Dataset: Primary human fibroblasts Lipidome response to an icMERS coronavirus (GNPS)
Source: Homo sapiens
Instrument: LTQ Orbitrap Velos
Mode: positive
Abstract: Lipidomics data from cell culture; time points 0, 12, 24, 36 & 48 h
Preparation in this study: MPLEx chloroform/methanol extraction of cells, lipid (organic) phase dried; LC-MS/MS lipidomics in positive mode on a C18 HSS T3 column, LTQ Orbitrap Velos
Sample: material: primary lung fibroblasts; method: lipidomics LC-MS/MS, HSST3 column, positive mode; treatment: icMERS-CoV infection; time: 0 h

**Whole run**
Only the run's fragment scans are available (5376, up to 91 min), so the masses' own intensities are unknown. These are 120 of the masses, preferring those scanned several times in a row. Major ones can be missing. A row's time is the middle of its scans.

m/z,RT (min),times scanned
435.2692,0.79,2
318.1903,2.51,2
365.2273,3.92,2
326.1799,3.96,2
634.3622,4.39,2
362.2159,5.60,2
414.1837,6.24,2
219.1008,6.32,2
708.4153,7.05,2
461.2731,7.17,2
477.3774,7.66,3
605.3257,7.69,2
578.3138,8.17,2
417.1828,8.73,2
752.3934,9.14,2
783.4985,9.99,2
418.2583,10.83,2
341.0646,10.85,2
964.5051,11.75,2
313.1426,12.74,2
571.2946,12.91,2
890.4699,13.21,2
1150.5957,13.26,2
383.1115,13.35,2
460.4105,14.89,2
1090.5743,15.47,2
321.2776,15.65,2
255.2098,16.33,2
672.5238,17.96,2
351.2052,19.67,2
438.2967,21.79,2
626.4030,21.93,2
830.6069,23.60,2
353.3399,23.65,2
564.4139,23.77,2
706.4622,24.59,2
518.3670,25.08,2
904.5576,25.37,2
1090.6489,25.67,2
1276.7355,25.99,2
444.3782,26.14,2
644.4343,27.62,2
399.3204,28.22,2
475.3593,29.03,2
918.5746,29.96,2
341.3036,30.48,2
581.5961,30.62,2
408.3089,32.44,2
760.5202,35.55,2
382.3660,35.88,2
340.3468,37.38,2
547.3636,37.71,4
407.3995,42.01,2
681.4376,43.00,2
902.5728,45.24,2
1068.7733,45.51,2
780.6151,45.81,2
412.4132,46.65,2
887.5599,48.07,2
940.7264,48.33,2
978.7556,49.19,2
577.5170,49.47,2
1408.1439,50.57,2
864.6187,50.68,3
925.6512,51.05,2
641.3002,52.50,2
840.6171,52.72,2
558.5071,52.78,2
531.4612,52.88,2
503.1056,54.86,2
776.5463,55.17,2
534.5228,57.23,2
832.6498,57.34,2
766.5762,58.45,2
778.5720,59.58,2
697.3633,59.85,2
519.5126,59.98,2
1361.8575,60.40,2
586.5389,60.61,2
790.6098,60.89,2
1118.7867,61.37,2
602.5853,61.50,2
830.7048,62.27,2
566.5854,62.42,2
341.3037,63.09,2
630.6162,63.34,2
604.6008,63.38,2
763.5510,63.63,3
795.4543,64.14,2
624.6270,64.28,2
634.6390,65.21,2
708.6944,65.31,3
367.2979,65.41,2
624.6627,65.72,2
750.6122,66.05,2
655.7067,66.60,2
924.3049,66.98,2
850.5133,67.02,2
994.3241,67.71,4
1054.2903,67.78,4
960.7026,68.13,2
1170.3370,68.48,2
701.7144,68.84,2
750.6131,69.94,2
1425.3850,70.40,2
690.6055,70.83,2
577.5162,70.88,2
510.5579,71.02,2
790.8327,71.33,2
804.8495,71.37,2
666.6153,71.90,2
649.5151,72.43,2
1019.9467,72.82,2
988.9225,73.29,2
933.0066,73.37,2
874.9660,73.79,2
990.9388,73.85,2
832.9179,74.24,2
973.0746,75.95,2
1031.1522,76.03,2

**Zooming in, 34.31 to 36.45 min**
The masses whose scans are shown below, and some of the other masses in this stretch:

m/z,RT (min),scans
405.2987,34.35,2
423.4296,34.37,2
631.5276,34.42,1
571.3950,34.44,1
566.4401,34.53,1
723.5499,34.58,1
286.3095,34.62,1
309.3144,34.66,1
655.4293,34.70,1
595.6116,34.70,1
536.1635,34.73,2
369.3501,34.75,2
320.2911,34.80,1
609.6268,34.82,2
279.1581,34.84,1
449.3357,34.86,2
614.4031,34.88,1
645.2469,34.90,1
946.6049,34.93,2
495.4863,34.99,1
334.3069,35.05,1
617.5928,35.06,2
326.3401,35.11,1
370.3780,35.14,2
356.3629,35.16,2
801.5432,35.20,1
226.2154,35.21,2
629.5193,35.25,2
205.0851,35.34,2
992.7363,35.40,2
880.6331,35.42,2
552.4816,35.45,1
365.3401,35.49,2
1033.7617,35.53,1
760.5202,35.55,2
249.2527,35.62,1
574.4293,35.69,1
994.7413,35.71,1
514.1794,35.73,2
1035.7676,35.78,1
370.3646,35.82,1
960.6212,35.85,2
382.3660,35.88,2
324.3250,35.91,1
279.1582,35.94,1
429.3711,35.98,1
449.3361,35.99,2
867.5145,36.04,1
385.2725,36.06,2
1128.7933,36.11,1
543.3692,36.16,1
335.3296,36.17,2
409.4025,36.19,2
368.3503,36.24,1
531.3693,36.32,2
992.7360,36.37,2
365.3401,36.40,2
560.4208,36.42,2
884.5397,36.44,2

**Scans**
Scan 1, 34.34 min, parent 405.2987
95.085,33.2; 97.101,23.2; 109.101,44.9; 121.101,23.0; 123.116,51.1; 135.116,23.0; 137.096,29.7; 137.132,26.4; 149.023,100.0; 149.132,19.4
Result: Ion C25H41O4+, likely [M+H]+ of C25H40O4; structure open. Confidence 0.83.
Peaks:
- 95.085 C7H11+
- 97.101 C7H13+
- 109.101 C8H13+
- 121.101 C9H13+
- 123.116 C9H15+
- 135.116 C10H15+
- 137.096 C9H13O+
- 137.132 C10H17+
- 149.023 C8H5O3+
- 149.132 C11H17+

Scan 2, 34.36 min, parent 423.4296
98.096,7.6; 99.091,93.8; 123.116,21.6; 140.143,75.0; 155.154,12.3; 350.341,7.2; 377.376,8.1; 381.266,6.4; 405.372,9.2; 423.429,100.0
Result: Ion C27H55N2O+, likely [M+H]+ of C27H54N2O; structure open. Confidence 0.82.
Ranked candidates for C27H54N2O [M+H]+:
- 0.46 N-(2,2,6,6-tetramethylpiperidin-4-yl)octadecanamide, CCCCCCCCCCCCCCCCCC(=O)NC1CC(C)(C)NC(C)(C)C1
- 0.54 something else
Peaks:
- 98.096 C6H12N+
- 99.091 C5H11N2+
- 123.116 C9H15+
- 140.143 C9H18N+
- 155.154 C9H19N2+
- 350.341 C23H44NO+ (loss of C4H11N)
- 377.376 C26H49O+ (loss of CH6N2)
- 423.429 precursor

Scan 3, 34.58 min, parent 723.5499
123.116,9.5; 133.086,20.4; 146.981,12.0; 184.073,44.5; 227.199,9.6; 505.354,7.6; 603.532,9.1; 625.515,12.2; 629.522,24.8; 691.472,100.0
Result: By mass alone: 133.086 C6H13O3+, 123.116 C9H15+. Often a marker: 133.086 (polyethylene glycol unit); isomers are possible.

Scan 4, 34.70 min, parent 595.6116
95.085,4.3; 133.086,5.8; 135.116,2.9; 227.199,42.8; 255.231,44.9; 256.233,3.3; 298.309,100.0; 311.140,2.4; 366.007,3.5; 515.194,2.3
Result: Composition C38H79N2O2+; not identified further. Confidence 0.98.
Peaks:
- 95.085 C7H11+
- 227.199 C14H27O2+
- 255.231 C16H31O2+
- 298.309 C19H40NO+

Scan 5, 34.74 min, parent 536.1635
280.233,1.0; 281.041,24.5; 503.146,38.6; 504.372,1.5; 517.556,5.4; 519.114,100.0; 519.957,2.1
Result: Reads as siloxane background ion. A better scan would help confirm this. Confidence 0.93.

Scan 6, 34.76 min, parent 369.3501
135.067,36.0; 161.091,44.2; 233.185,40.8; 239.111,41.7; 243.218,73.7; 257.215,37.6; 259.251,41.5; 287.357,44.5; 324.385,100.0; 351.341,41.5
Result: Composition C27H45+; not identified further. A better scan would help confirm this. Much of the strong signal is not assigned to this ion.

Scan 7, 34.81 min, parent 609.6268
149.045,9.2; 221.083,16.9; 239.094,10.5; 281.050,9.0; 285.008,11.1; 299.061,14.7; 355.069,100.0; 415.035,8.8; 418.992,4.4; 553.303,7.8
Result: Reads as siloxane background ion. Confidence 0.95.

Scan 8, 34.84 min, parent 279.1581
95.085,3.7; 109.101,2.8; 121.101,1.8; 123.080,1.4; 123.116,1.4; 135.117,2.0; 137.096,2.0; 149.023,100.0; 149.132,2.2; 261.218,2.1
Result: Neutral formula C16H22O4 ([M+H]+); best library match Dibutyl phthalate, SMILES CCCCOC(=O)c1ccccc1C(=O)OCCCC. Stereochemistry is not determined.
Peaks:
- 95.085 C7H11+
- 109.101 C8H13+
- 121.101 C9H13+
- 123.080 C8H11O+
- 123.116 C9H15+
- 135.117 C10H15+
- 137.096 C9H13O+
- 149.023 C8H5O3+

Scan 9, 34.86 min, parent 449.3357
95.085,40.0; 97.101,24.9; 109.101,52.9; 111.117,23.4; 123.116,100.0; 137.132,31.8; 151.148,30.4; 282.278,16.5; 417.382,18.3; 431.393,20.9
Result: Ranked ion formulas (unconfirmed): C26H45N2O4+ 0.58. The first would be C26H44N2O4 as [M+H]+. If C26H45N2O4+: assigned ions: 282.278 C18H36NO+, 151.148 C11H19+, 137.132 C10H17+, 123.116 C9H15+, 111.117 C8H15+, 109.101 C8H13+, 97.101 C7H13+, 95.085 C7H11+.

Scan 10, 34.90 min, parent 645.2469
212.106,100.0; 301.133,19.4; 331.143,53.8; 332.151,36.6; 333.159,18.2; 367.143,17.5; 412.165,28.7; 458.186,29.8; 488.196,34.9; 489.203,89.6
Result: Ion C41H33N4O4+, likely [M+H]+ of C41H32N4O4; structure open. Confidence 0.94.
Peaks:
- 212.106 C14H14NO+
- 301.133 C20H17N2O+
- 331.143 C21H19N2O2+
- 332.151 C21H20N2O2+•
- 333.159 C21H21N2O2+
- 367.143 C24H19N2O2+
- 412.165 C25H22N3O3+
- 458.186 C30H24N3O2+
- 488.196 C31H26N3O3+

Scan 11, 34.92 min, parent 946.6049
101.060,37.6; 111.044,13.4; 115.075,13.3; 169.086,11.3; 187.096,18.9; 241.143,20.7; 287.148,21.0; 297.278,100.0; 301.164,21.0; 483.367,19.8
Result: By mass alone: 115.075 C6H11O2+, 111.044 C6H7O2+, 101.060 C5H9O2+.

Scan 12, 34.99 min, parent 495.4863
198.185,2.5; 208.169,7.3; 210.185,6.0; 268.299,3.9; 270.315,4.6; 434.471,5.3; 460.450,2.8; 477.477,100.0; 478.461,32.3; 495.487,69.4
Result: Ion C31H63N2O2+, likely [M+H]+ of C31H62N2O2; structure open. Confidence 0.92.
Peaks:
- 208.169 C13H22NO+
- 210.185 C13H24NO+
- 270.315 C18H40N+
- 434.471 C30H60N+ (loss of CH3NO2)
- 477.477 C31H61N2O+ (loss of H2O)
- 478.461 C31H60NO2+ (loss of NH3)
- 495.487 precursor

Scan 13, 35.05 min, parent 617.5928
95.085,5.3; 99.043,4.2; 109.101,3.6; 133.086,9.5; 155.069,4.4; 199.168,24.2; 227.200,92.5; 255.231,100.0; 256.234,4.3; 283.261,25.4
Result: Tentative composition C38H78N2NaO2+. Another ion of the same compound would help confirm this. Confidence 0.90.
Peaks:
- 95.085 C7H11+
- 99.043 C5H7O2+
- 199.168 C12H23O2+
- 227.200 C14H27O2+
- 255.231 C16H31O2+
- 283.261 C18H35O2+

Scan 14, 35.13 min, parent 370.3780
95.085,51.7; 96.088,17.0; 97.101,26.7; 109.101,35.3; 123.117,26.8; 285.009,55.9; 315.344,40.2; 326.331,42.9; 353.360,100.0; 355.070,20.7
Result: By mass alone: 123.117 C9H15+, 109.101 C8H13+, 97.101 C7H13+, 95.085 C7H11+.

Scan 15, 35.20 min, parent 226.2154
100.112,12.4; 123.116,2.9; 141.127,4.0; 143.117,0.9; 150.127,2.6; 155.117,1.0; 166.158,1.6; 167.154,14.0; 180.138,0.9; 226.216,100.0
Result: Tentative composition C14H28NO+. This spectrum alone may not be enough to confirm it. Confidence 0.83.
Peaks:
- 100.112 C6H14N+
- 123.116 C9H15+
- 141.127 C9H17O+ (loss of C5H11N)
- 166.158 C11H20N+ (loss of C3H8O)
- 226.216 precursor

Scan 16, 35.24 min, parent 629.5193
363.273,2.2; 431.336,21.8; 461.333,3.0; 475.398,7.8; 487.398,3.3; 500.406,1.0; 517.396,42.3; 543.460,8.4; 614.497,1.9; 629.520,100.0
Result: Ranked ion formulas (unconfirmed): C34H69N4O6+ 0.11.

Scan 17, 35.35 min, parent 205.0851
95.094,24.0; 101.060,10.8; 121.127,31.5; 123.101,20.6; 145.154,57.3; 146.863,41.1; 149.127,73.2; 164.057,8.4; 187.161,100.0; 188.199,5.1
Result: Composition C12H13O3+; not identified further. A better scan would help confirm this. Much of the strong signal is not assigned to this ion.

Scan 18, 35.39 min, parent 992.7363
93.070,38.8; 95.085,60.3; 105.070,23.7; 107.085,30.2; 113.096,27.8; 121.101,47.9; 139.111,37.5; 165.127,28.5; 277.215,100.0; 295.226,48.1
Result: Tentative composition C57H102NO12+.
Peaks:
- 93.070 C7H9+
- 95.085 C7H11+
- 105.070 C8H9+
- 107.085 C8H11+
- 113.096 C7H13O+
- 121.101 C9H13+
- 139.111 C9H15O+
- 165.127 C11H17O+
- 277.215 C18H29O2+
- 295.226 C18H31O3+

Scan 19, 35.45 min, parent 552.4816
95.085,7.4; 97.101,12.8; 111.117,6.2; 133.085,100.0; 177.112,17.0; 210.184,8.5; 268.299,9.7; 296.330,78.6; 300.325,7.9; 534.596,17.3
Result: Tentative composition C30H66NO7+. This spectrum alone may not be enough to confirm it. Confidence 0.51.
Peaks:
- 95.085 C7H11+
- 97.101 C7H13+
- 111.117 C8H15+
- 210.184 C13H24NO+
- 268.299 C18H38N+
- 296.330 C20H42N+
- 300.325 C19H42NO+

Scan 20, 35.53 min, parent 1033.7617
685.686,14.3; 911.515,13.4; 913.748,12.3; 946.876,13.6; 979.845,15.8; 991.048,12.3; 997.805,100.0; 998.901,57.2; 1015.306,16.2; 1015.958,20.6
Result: Tentative composition C59H105N2O12+. Another ion of the same compound would help confirm this. Much of the strong signal is not assigned to this ion.

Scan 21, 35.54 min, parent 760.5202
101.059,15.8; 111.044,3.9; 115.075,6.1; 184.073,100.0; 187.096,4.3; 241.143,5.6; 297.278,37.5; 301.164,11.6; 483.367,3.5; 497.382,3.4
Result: By mass alone: 115.075 C6H11O2+, 101.059 C5H9O2+.

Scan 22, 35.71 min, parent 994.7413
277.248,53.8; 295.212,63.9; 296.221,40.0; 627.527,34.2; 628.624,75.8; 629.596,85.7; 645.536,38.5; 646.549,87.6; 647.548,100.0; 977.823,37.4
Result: Tentative composition C57H102NO12+. What was isolated is the M+2 isotope of that ion.

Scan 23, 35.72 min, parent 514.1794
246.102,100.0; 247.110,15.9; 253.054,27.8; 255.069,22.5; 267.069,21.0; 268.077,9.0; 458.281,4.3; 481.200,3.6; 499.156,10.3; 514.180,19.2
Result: Ranked ion formulas (unconfirmed): C25H28N3O9+ 0.61. The first would be C25H27N3O9 as [M+H]+. If C25H28N3O9+: peaks explained: 268.077 C7H14N3O8+, 246.102 C16H12N3+.

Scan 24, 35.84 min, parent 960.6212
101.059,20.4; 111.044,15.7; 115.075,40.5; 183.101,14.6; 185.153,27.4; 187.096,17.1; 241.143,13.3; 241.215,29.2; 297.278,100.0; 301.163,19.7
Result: By mass alone: 115.075 C6H11O2+, 111.044 C6H7O2+, 101.059 C5H9O2+.

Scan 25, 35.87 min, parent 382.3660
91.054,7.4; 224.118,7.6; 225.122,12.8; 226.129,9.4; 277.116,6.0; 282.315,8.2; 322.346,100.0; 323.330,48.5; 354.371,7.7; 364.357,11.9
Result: Ion C24H48NO2+, likely [M+H]+ of C24H47NO2; structure open. Confidence 0.92.
Peaks:
- 91.054 C7H7+
- 282.315 C19H40N+
- 322.346 C22H44N+ (loss of C2H4O2)
- 323.330 C22H43O+ (loss of C2H5NO)
- 354.371 C23H48NO+ (loss of CO)
- 364.357 C24H46NO+ (loss of H2O)

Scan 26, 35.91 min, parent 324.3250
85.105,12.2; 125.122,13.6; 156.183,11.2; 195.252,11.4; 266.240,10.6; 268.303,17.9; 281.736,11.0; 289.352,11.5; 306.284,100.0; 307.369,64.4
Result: Composition C21H42NO+; not identified further. A better scan would help confirm this.

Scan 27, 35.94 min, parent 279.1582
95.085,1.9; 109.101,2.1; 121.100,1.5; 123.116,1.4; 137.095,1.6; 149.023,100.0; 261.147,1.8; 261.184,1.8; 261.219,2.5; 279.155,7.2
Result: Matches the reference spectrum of Dibutyl phthalate. Formula C16H22O4, ion [M+H]+, structure CCCCOC(=O)c1ccccc1C(=O)OCCCC. A positional isomer or stereoisomer could give the same spectrum.
Peaks:
- 95.085 C7H11+
- 109.101 C8H13+
- 121.100 C9H13+
- 123.116 C9H15+
- 137.095 C9H13O+
- 149.023 C8H5O3+

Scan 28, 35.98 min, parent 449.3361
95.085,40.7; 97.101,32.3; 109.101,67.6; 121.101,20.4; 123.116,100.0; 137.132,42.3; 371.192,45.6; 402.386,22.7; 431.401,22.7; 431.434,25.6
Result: By mass alone: 137.132 C10H17+, 123.116 C9H15+, 121.101 C9H13+, 109.101 C8H13+, 97.101 C7H13+, 95.085 C7H11+.

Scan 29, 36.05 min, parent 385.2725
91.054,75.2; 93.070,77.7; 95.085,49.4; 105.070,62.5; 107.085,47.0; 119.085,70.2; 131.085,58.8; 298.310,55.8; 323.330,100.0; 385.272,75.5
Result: Tentative composition C25H37O3+. Confidence 0.81.
Peaks:
- 91.054 C7H7+
- 93.070 C7H9+
- 95.085 C7H11+
- 105.070 C8H9+
- 107.085 C8H11+
- 119.085 C9H11+
- 131.085 C10H11+
- 385.272 precursor

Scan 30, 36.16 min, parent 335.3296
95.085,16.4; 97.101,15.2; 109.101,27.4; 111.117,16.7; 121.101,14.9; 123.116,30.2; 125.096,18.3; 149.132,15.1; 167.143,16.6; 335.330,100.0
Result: Level 3: related to the [M+H-H2O]+ ion of Lactobacillic acid, CCCCCCC1CC1CCCCCCCCCC(=O)O, with +C4H8 (+56.0626 Da). That gives C23H43O+. Treat the relationship as a lead only.
Peaks:
- 95.085 C7H11+
- 97.101 C7H13+
- 109.101 C8H13+
- 111.117 C8H15+
- 121.101 C9H13+
- 123.116 C9H15+
- 125.096 C8H13O+
- 149.132 C11H17+
- 167.143 C11H19O+
- 335.330 precursor

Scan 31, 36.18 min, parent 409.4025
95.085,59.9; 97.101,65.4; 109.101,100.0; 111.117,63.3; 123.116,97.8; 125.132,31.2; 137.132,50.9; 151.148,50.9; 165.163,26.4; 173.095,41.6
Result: Ion C27H53O2+, likely [M+H]+ of C27H52O2; structure open. Confidence 0.93.
Peaks:
- 95.085 C7H11+
- 97.101 C7H13+
- 109.101 C8H13+
- 111.117 C8H15+
- 123.116 C9H15+
- 125.132 C9H17+
- 137.132 C10H17+
- 151.148 C11H19+
- 165.163 C12H21+

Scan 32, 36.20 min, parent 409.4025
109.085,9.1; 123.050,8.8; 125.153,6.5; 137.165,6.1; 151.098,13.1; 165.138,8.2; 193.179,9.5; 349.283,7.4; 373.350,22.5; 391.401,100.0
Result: Composition C27H53O2+; not identified further. A better scan would help confirm this. Much of the strong signal is not assigned to this ion.

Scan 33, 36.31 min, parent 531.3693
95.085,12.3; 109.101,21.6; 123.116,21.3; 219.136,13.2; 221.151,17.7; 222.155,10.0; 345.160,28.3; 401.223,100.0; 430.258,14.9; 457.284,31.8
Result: By mass alone: 123.116 C9H15+, 109.101 C8H13+, 95.085 C7H11+.

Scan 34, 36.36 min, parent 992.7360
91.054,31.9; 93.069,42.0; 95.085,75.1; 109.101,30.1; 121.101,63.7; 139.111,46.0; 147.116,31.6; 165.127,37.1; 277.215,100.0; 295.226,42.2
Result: Tentative composition C57H102NO12+.
Peaks:
- 91.054 C7H7+
- 93.069 C7H9+
- 95.085 C7H11+
- 109.101 C8H13+
- 121.101 C9H13+
- 139.111 C9H15O+
- 147.116 C11H15+
- 165.127 C11H17O+
- 277.215 C18H29O2+
- 295.226 C18H31O3+

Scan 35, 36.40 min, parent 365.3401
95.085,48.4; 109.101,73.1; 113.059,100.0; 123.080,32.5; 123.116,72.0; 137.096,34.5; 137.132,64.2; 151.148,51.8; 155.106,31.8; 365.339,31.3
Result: Composition C24H45O2+; not identified further. Confidence 0.96.
Peaks:
- 95.085 C7H11+
- 109.101 C8H13+
- 113.059 C6H9O2+
- 123.080 C8H11O+
- 123.116 C9H15+
- 137.096 C9H13O+
- 137.132 C10H17+
- 151.148 C11H19+
- 155.106 C9H15O2+
- 365.339 precursor

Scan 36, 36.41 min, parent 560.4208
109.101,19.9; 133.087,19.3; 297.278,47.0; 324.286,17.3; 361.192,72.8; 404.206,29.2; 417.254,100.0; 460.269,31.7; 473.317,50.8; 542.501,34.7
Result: By mass alone: 109.101 C8H13+.

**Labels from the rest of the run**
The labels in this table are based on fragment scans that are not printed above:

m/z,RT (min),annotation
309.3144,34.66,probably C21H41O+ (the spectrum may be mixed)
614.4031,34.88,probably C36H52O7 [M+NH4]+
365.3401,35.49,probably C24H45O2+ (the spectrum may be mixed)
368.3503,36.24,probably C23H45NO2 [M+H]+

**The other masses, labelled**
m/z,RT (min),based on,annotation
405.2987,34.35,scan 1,probably C25H40O4 [M+H]+
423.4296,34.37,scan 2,probably C27H54N2O [M+H]+
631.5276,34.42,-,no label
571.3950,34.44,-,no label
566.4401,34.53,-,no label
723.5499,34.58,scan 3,no label
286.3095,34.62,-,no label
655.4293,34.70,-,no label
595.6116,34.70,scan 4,C38H79N2O2+
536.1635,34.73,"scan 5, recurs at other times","probably a siloxane background ion (perhaps background, or a peak's tail)"
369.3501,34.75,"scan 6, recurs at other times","probably C27H45+ (the spectrum may be mixed) (perhaps background, or a peak's tail)"
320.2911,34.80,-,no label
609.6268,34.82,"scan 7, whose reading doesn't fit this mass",no label
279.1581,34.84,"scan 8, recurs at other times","putatively Dibutyl phthalate or an isomer, C16H22O4 [M+H]+, usually a lab contaminant (perhaps background, or a peak's tail)"
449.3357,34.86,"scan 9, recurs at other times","no label (perhaps background, or a peak's tail)"
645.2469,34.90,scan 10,probably C41H32N4O4 [M+H]+
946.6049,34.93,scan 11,no label
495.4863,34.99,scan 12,probably C31H62N2O2 [M+H]+
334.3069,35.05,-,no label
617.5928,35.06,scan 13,tentatively C38H78N2NaO2+
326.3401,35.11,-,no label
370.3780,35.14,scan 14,no label
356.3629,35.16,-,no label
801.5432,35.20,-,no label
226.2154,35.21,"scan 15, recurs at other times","tentatively C14H28NO+ (perhaps background, or a peak's tail)"
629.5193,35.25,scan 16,no label
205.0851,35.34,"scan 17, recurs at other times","probably C12H13O3+ (the spectrum may be mixed) (perhaps background, or a peak's tail)"
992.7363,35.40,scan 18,tentatively C57H102NO12+
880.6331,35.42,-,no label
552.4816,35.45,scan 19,tentatively C30H66NO7+
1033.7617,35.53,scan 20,tentatively C59H105N2O12+ (the spectrum may be mixed)
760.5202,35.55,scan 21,no label
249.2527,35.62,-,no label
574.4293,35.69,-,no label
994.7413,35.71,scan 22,perhaps an isotope peak of C57H102NO12+
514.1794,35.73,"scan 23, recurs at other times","no label (perhaps background, or a peak's tail)"
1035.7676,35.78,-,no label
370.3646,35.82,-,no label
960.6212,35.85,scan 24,no label
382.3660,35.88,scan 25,probably C24H47NO2 [M+H]+
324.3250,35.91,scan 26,probably C21H42NO+
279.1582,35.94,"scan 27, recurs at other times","putatively Dibutyl phthalate or an isomer, C16H22O4 [M+H]+, usually a lab contaminant (perhaps background, or a peak's tail)"
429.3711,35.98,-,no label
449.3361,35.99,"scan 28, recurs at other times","no label (perhaps background, or a peak's tail)"
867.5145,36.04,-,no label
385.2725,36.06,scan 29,tentatively C25H37O3+
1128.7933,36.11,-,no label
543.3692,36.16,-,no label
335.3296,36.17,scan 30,C23H43O+
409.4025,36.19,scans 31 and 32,probably C27H52O2 [M+H]+
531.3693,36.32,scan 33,no label
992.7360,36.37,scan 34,tentatively C57H102NO12+
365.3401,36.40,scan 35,C24H45O2+
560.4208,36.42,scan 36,no label
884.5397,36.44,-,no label